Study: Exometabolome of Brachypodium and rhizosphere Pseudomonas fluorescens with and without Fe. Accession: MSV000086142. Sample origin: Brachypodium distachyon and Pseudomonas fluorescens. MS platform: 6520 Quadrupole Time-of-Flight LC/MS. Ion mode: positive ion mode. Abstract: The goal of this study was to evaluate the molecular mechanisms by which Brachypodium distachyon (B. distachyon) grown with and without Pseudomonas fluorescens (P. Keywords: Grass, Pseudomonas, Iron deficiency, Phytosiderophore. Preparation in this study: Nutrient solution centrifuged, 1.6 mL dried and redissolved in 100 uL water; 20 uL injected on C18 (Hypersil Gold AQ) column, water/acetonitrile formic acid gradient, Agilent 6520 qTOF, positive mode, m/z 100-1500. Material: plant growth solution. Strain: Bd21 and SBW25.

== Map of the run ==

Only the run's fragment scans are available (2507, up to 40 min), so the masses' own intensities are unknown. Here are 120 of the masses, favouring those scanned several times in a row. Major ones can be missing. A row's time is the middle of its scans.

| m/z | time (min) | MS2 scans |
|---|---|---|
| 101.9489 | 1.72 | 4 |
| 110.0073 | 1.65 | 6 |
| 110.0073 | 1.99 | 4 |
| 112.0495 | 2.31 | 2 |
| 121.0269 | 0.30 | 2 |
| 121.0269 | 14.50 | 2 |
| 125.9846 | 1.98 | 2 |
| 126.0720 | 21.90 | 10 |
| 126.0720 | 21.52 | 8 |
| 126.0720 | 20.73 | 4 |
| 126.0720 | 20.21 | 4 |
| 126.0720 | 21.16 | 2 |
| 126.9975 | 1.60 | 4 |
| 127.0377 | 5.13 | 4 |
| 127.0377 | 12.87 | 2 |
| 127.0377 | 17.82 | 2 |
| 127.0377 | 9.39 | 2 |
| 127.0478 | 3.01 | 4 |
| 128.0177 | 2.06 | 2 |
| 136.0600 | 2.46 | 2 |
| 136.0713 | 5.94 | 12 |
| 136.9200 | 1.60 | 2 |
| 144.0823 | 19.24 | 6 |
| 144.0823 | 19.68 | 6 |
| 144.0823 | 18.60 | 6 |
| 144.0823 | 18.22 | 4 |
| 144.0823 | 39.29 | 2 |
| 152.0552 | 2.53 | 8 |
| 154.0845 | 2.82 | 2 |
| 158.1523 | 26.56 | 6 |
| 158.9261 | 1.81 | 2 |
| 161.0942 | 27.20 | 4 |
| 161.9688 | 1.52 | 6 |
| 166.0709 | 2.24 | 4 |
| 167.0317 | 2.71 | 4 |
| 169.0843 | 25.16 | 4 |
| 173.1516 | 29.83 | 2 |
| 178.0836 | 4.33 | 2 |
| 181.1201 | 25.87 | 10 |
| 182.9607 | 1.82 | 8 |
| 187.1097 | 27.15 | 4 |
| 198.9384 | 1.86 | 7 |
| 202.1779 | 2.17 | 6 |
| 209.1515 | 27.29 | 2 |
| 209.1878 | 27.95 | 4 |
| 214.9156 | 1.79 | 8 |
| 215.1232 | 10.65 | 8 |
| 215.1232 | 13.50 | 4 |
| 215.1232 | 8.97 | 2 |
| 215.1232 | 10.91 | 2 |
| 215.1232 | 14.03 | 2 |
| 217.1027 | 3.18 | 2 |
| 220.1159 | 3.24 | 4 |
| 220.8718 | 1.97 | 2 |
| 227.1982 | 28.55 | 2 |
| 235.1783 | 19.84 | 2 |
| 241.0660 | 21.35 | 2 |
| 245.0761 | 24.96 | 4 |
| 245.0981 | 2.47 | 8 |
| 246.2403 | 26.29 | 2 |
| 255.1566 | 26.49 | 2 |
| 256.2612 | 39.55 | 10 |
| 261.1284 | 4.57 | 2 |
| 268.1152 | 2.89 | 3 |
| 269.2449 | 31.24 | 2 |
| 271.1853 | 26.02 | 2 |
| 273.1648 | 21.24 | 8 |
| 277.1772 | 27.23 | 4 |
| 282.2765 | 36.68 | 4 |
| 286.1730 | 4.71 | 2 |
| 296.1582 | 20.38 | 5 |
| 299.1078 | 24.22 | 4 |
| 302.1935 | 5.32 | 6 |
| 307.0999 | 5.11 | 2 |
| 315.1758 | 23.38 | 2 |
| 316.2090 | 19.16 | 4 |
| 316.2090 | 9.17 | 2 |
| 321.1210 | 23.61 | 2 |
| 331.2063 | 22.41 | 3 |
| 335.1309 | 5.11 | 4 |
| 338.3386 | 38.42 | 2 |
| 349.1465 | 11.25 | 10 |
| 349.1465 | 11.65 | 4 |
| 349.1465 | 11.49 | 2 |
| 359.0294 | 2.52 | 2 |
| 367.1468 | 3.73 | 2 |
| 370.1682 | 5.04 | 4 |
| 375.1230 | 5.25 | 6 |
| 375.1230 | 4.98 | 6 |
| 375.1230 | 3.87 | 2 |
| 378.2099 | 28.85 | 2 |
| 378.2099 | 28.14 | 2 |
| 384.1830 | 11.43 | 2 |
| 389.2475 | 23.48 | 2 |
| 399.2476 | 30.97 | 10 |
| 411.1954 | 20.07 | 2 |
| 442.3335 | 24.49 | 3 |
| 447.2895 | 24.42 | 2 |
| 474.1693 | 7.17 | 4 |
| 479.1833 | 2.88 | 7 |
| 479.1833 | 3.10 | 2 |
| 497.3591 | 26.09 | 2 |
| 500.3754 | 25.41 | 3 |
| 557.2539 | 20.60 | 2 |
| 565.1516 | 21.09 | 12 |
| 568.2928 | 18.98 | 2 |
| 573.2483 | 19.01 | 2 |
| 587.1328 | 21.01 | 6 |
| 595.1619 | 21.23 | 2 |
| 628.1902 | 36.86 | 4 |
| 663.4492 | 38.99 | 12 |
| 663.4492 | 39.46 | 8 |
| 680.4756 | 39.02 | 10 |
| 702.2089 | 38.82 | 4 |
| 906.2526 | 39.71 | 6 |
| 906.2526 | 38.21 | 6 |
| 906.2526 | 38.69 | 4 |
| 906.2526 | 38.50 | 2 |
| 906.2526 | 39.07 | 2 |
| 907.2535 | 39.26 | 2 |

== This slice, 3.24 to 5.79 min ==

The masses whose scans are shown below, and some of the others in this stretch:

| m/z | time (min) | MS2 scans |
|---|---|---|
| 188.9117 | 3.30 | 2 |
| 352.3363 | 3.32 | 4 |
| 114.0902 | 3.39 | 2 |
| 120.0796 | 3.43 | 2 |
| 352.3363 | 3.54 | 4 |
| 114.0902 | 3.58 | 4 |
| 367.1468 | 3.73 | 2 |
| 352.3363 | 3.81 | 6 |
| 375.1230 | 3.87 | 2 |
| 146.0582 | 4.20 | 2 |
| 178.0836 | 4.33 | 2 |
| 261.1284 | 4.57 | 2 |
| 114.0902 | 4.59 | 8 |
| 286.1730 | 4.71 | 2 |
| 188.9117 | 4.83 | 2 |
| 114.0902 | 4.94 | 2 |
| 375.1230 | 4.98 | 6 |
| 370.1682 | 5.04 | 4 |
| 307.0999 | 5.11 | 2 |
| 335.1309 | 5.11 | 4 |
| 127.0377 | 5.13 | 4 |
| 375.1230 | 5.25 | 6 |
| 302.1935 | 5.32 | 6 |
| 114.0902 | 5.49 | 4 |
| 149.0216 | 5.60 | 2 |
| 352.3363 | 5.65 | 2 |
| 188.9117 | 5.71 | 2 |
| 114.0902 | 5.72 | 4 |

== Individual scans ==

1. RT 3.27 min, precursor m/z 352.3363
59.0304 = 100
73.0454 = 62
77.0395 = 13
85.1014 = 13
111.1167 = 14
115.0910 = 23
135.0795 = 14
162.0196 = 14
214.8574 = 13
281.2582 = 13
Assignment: By mass alone: 111.1167 C8H15+, 85.1014 C6H13+.

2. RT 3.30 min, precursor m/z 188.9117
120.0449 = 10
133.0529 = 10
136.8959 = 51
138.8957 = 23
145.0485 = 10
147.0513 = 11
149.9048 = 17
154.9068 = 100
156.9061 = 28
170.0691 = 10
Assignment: Likely inorganic or metal-containing ion. This scan alone may not settle the call. Confidence 0.78.

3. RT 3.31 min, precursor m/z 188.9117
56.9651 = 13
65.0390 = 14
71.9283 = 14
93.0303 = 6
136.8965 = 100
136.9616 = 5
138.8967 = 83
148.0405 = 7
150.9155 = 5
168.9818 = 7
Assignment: Likely inorganic or metal-containing ion. Confidence 0.80.

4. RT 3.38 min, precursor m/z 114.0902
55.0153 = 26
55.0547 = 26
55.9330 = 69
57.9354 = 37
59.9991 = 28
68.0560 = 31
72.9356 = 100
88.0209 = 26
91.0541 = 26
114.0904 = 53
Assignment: The ion is C6H12NO+. This scan alone may not settle the call. Much of the strong signal is not assigned to this ion.

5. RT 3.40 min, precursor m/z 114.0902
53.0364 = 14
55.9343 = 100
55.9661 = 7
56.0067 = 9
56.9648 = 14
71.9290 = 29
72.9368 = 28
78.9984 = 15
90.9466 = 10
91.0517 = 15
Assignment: Likely inorganic or metal-containing ion. Confidence 0.80.

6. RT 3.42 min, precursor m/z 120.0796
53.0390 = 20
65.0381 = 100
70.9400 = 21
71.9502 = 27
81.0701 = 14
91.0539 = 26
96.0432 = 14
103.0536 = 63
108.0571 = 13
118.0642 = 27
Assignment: The ion is C8H10N+.

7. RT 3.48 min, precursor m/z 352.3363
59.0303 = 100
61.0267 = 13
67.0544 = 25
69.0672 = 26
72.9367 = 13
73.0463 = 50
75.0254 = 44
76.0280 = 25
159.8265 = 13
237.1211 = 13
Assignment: By mass alone: 67.0544 C5H7+.

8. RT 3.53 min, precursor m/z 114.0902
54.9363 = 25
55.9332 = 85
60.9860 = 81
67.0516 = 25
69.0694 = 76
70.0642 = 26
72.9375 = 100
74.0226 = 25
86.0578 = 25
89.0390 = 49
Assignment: Ion C6H12NO+, likely [M+H]+ of C6H11NO; structure open. Much of the strong signal is not assigned to this ion.

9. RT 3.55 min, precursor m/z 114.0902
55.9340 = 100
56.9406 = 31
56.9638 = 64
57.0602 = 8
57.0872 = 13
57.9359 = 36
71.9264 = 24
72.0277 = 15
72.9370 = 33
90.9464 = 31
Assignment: Likely inorganic or metal-containing ion. Confidence 0.80.

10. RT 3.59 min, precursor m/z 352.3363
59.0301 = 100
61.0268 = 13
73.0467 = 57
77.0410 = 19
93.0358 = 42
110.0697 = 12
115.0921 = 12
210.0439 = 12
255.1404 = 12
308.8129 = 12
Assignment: By mass alone: 110.0697 C5H8N3+.

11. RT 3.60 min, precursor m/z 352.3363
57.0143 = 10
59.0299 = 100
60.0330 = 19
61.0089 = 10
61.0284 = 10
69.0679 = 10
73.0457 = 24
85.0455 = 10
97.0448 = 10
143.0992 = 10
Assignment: By mass alone: 61.0284 C2H5O2+.

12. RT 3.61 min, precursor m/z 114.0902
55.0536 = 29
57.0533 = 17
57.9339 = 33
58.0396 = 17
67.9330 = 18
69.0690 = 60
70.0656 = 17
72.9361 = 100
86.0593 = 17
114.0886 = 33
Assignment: Best ion formula, uncertain: C6H12NO+. Much of the strong signal is not assigned to this ion.

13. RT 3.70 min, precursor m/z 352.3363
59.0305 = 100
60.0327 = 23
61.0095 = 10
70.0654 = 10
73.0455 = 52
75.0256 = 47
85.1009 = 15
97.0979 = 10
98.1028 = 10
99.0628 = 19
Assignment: By mass alone: 85.1009 C6H13+, 70.0654 C4H8N+.

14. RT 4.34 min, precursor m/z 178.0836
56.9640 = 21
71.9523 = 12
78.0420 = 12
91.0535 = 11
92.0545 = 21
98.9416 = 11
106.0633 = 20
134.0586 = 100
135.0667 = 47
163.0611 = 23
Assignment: Ion C10H12NO2+, likely [M+H]+ of C10H11NO2; structure open. This scan alone may not settle the call. Confidence 0.74.
Assigned peaks:
  91.0535: C7H7+ (loss of C3H5NO2)
  106.0633: C7H8N+ (loss of C3H4O2)
  134.0586: C8H8NO+ (loss of C2H4O)
  135.0667: C8H9NO+•
  163.0611: C9H9NO2+•
Possible structures for C10H11NO2 [M+H]+ (probability):
  15% 6-methoxy-3,4-dihydroisoquinolin-7-ol, COc1cc2c(cc1O)C=NCC2
  85% none of these

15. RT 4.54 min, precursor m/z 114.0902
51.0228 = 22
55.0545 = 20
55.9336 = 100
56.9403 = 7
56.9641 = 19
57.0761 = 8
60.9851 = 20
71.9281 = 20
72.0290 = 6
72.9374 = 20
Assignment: Likely inorganic or metal-containing ion. Confidence 0.80.

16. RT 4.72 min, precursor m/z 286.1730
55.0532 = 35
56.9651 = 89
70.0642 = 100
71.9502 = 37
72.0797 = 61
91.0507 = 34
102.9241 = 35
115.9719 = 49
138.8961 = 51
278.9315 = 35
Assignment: By mass alone: 72.0797 C4H10N+, 70.0642 C4H8N+, 55.0532 C4H7+.

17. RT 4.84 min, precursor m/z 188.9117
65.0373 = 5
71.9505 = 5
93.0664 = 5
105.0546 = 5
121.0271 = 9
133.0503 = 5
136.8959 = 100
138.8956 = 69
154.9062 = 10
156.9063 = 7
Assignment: Likely inorganic or metal-containing ion. Confidence 0.80.

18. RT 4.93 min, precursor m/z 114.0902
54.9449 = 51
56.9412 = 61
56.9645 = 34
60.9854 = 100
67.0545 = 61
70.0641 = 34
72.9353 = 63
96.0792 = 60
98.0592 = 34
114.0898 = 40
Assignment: Ion C6H12NO+, likely [M+H]+ of C6H11NO; structure open. Much of the strong signal is not assigned to this ion.

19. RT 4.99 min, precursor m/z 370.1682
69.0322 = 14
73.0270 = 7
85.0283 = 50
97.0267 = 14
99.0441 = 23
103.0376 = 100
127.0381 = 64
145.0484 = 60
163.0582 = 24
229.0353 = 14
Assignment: Ion C14H28NO10+, likely [M+NH4]+ of C14H24O10; structure open. Confidence 0.95.
Assigned peaks:
  69.0322: C4H5O+
  73.0270: C3H5O2+
  85.0283: C4H5O2+
  97.0267: C5H5O2+
  99.0441: C5H7O2+
  103.0376: C4H7O3+
  127.0381: C6H7O3+
  145.0484: C6H9O4+
  163.0582: C6H11O5+
Possible structures for C14H24O10 [M+NH4]+ (probability):
  23% CCOC1OC(COC(=O)CC(C)(O)CC(=O)O)C(O)C(O)C1O
  7% CCOC1OC(CO)C(OC(=O)CC(C)(O)CC(=O)O)C(O)C1O
  70% none of these

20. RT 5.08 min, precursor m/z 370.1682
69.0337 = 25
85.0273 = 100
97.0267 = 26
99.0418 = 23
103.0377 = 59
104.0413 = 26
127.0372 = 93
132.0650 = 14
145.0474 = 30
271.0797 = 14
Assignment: The ion is C14H28NO10+. Confidence 0.98.
Assigned peaks:
  69.0337: C4H5O+
  85.0273: C4H5O2+
  97.0267: C5H5O2+
  103.0377: C4H7O3+
  127.0372: C6H7O3+
  132.0650: C5H10NO3+
  145.0474: C6H9O4+
  271.0797: C12H15O7+

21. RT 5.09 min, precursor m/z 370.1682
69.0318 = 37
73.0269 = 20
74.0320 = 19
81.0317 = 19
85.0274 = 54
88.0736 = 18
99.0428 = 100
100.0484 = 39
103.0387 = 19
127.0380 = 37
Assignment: Best ion formula, uncertain: C14H28NO10+. Confidence 0.80.
Assigned peaks:
  73.0269: C3H5O2+
  85.0274: C4H5O2+
  99.0428: C5H7O2+
  103.0387: C4H7O3+
  127.0380: C6H7O3+

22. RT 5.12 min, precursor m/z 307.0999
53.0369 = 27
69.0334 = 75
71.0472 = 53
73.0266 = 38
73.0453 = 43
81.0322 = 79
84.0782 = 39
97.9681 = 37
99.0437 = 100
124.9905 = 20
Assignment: Ion C12H19O9+, likely [M+H]+ of C12H18O9; structure open.

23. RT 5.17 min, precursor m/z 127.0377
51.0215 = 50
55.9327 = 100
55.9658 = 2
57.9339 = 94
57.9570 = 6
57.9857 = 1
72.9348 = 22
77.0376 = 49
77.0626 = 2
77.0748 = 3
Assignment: Best ion formula, uncertain: C6H7O3+. This scan alone may not settle the call. Much of the strong signal is not assigned to this ion.

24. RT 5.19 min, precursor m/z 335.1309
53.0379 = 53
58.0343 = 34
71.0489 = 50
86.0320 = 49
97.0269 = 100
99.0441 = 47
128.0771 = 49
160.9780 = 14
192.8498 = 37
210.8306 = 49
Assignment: Comes out with scan 19, and together they fit one molecule, C14H24O10, as [M+NH4]+ there and [M+H-H2O]+ here. So this ion is probably C14H23O9+.
Assigned peaks:
  53.0379: C4H5+
  71.0489: C4H7O+
  97.0269: C5H5O2+
  99.0441: C5H7O2+
Possible structures for C14H22O9 [M+H]+ (probability):
  15% COCC1OC(OC)C(OC(C)=O)C(OC(C)=O)C1OC(C)=O
  7% COC1OC(COC(C)=O)C(OC(C)=O)C(OC(C)=O)C1OC
  7% COC1C(COC(C)=O)OC(OC(C)=O)C(OC(C)=O)C1OC
  71% none of these

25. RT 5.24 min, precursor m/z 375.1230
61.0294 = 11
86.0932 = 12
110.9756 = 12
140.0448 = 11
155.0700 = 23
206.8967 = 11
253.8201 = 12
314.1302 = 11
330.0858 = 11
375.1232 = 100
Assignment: Best ion formula, uncertain: C14H24NaO10+. This scan alone may not settle the call.

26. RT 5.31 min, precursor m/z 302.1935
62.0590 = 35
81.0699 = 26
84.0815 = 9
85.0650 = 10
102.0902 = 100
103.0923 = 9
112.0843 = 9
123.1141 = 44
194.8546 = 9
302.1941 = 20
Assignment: Ion C15H28NO5+, likely [M+H]+ of C15H27NO5; structure open. This scan alone may not settle the call. Confidence 0.77.
Assigned peaks:
  62.0590: C2H8NO+
  81.0699: C6H9+
  85.0650: C5H9O+
  102.0902: C5H12NO+
  302.1941: precursor
Possible structures for C15H27NO5 [M+H]+ (probability):
  16% CC1(C)CC(OC(=O)CCC(=O)O)CC(C)(C)N1CCO
  84% none of these

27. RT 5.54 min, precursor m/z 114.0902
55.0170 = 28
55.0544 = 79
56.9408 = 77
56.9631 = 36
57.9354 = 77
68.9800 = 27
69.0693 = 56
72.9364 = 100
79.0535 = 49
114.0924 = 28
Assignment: The ion is C6H12NO+. Much of the strong signal is not assigned to this ion.

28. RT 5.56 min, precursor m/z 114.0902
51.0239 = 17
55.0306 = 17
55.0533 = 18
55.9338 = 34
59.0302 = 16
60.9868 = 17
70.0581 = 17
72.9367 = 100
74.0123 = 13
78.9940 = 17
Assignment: The ion is C6H12NO+. This scan alone may not settle the call. Much of the strong signal is not assigned to this ion.

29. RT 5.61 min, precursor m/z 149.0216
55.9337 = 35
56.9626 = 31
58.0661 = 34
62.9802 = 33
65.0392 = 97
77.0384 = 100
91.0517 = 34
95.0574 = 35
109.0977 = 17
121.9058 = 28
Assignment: Best ion formula, uncertain: C8H5O3+. Much of the strong signal is not assigned to this ion.

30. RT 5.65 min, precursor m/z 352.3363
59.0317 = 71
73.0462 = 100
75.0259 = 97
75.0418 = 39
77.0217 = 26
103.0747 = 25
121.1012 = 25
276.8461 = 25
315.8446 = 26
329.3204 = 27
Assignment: By mass alone: 121.1012 C9H13+, 77.0217 C2H5O3+.

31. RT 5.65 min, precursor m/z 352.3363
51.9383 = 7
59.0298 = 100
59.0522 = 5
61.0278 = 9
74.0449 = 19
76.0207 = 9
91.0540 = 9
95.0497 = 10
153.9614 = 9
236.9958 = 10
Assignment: By mass alone: 91.0540 C7H7+, 61.0278 C2H5O2+.

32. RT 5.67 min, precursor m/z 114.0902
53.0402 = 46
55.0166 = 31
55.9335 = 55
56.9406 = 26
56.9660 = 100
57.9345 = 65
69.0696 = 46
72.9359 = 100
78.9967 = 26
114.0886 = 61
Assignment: Likely inorganic or metal-containing ion. Confidence 0.80.

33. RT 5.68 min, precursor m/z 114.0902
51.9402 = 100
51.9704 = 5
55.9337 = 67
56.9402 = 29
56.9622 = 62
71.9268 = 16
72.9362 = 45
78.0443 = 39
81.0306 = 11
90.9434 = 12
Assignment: Likely inorganic or metal-containing ion. Confidence 0.80.

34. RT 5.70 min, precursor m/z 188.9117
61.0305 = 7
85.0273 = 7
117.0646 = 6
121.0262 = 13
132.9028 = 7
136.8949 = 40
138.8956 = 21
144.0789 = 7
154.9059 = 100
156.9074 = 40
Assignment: Likely inorganic or metal-containing ion. Confidence 0.80.

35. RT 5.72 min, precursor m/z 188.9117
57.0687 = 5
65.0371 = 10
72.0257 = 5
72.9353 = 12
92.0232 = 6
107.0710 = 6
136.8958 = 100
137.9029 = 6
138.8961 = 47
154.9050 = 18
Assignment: Likely inorganic or metal-containing ion. Confidence 0.80.

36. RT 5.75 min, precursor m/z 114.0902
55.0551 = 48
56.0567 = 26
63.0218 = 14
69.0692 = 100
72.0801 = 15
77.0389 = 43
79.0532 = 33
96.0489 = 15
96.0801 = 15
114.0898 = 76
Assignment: The ion is C6H12NO+. This scan alone may not settle the call.

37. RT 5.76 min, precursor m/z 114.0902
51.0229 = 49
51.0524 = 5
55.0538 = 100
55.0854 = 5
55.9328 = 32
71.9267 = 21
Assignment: The ion is C6H12NO+. Confidence 0.91.
Assigned peaks:
  51.0229: C4H3+
  55.0538: C4H7+ (loss of C2H5NO)

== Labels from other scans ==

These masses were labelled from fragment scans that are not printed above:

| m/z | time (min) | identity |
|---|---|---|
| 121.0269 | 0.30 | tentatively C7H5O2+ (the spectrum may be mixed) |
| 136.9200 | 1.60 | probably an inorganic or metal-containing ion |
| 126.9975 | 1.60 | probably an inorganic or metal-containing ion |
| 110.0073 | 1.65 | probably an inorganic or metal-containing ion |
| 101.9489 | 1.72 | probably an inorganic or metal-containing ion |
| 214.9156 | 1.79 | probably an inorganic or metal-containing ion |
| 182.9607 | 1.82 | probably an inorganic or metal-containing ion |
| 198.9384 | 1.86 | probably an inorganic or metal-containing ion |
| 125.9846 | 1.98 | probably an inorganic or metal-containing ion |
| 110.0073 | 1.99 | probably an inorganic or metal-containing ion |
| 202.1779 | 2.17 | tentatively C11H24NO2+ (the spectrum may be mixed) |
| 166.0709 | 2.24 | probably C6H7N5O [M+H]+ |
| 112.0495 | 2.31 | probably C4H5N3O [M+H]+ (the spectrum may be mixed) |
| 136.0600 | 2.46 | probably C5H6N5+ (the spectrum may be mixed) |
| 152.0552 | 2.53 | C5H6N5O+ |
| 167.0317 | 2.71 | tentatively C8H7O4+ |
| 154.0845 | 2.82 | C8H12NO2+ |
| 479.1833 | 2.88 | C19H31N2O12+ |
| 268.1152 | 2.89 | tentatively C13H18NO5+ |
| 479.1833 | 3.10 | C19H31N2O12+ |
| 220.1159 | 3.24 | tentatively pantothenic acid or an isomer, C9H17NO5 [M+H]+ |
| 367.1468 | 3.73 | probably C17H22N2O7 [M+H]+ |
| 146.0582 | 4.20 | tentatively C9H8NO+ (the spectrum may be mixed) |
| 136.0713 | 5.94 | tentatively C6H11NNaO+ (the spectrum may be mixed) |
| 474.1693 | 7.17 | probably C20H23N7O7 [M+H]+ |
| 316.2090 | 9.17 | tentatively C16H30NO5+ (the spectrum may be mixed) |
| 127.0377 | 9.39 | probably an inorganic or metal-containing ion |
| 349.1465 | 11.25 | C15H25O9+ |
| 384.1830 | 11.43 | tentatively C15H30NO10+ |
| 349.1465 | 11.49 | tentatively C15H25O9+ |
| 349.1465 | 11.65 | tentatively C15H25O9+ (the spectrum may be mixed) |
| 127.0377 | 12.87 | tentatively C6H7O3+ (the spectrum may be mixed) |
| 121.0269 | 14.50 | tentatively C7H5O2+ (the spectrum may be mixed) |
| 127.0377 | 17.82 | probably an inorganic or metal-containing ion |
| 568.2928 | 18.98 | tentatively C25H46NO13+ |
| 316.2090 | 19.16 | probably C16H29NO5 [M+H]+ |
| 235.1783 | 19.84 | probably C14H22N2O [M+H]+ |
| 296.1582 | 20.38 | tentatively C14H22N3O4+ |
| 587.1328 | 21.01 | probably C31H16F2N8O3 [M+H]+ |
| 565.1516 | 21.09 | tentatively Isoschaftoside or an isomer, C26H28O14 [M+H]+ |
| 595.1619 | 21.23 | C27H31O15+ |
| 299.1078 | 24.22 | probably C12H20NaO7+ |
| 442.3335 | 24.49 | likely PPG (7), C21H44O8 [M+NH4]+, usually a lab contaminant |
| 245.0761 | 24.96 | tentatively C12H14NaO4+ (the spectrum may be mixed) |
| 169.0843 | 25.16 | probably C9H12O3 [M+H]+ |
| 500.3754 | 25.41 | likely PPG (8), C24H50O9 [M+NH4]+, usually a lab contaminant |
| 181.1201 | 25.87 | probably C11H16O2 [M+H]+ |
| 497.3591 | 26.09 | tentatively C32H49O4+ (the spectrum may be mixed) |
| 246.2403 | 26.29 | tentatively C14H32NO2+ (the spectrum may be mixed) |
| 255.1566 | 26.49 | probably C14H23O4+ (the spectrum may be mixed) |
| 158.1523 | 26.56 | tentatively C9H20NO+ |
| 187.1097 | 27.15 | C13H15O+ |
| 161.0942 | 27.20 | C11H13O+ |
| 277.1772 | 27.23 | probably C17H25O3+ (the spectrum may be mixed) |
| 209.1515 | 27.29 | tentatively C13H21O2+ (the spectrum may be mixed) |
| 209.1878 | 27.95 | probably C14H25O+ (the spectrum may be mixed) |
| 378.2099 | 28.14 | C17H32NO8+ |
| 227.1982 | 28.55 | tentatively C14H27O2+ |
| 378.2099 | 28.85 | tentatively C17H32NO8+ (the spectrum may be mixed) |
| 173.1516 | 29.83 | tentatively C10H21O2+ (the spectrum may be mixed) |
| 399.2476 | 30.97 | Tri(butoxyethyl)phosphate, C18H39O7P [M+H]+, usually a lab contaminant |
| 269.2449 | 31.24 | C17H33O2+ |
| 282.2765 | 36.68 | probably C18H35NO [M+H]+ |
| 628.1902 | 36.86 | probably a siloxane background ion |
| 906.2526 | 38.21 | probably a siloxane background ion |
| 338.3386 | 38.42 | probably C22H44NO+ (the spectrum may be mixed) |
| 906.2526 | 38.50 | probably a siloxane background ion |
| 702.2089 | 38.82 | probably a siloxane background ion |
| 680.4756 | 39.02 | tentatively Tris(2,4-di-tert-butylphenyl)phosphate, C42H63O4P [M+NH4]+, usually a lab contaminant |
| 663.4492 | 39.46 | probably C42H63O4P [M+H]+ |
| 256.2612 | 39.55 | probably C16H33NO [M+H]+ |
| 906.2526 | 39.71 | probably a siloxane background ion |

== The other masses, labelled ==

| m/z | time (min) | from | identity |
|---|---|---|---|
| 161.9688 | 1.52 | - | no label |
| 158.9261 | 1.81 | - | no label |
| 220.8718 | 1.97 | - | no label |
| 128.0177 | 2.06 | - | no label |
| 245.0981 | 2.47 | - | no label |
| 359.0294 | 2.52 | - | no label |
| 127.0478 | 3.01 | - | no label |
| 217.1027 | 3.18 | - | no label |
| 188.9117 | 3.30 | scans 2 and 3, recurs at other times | probably an inorganic or metal-containing ion (perhaps background, or a peak's tail) |
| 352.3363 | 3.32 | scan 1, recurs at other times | no label (perhaps background, or a peak's tail) |
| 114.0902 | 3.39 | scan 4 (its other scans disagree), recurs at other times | probably C6H12NO+ (the spectrum may be mixed) (perhaps background, or a peak's tail) |
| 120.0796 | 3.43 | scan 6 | probably C8H10N+ |
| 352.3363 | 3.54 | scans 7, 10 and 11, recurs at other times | no label (perhaps background, or a peak's tail) |
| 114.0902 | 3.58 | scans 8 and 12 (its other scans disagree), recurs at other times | probably C6H11NO [M+H]+ (the spectrum may be mixed) (perhaps background, or a peak's tail) |
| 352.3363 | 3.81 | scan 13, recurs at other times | no label (perhaps background, or a peak's tail) |
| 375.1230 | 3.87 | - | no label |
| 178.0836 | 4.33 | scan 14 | probably C10H11NO2 [M+H]+ |
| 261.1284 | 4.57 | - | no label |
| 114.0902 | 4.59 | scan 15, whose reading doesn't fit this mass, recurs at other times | no label (perhaps background, or a peak's tail) |
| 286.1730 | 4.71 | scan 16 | no label |
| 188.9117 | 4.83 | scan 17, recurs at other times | probably an inorganic or metal-containing ion (perhaps background, or a peak's tail) |
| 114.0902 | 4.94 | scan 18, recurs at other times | probably C6H11NO [M+H]+ (the spectrum may be mixed) (perhaps background, or a peak's tail) |
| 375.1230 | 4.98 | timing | probably [M+Na]+ of the molecule that gives 370.1682 (C14H24O10) |
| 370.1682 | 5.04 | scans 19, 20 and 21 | probably C14H24O10 [M+NH4]+ |
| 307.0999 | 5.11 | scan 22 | probably C12H18O9 [M+H]+ |
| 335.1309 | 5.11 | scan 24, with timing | probably [M+H-H2O]+ of the molecule that gives 370.1682 (C14H24O10) |
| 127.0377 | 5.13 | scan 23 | tentatively C6H7O3+ (the spectrum may be mixed) |
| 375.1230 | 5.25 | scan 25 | tentatively C14H24NaO10+ |
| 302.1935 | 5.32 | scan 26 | probably C15H27NO5 [M+H]+ |
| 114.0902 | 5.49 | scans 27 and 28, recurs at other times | probably C6H12NO+ (the spectrum may be mixed) (perhaps background, or a peak's tail) |
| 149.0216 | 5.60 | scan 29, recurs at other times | tentatively C8H5O3+ (the spectrum may be mixed) (perhaps background, or a peak's tail) |
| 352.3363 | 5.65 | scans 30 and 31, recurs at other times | no label (perhaps background, or a peak's tail) |
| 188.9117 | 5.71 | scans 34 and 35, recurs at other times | probably an inorganic or metal-containing ion (perhaps background, or a peak's tail) |
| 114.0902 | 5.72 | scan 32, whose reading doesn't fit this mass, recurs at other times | no label (perhaps background, or a peak's tail) |
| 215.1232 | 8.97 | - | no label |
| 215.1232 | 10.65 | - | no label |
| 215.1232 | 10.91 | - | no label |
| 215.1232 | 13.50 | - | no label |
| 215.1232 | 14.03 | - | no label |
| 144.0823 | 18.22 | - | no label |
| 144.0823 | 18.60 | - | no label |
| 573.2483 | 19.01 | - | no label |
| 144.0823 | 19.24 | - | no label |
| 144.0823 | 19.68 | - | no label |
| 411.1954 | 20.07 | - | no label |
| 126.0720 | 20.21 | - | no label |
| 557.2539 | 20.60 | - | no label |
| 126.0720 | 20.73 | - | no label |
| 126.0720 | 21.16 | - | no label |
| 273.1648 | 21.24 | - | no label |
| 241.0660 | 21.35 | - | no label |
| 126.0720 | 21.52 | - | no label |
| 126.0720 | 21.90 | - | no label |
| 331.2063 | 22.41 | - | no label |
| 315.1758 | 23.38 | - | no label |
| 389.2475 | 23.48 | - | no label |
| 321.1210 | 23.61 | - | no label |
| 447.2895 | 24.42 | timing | probably [M+Na]+ of the molecule that gives 442.3335 (likely PPG (7)), usually a lab contaminant |
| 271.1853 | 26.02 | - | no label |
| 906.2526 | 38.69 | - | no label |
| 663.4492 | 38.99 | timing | probably [M+H]+ of the molecule that gives 680.4756 (tentatively Tris(2,4-di-tert-butylphenyl)phosphate), usually a lab contaminant |
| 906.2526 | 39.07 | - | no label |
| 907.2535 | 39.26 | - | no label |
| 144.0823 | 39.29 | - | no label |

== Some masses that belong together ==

- At 5.04 min, 3 masses probably come from one molecule, C14H24O10: 370.1682 [M+NH4]+, 375.1230 [M+Na]+ and 335.1309 [M+H-H2O]+.
- At 24.49 min, 2 masses probably come from one molecule, likely PPG (7) (C21H44O8), usually a lab contaminant: 442.3335 [M+NH4]+ and 447.2895 [M+Na]+.
- At 39.02 min, 2 masses probably come from one molecule, tentatively Tris(2,4-di-tert-butylphenyl)phosphate (C42H63O4P), usually a lab contaminant: 680.4756 [M+NH4]+ and 663.4492 [M+H]+.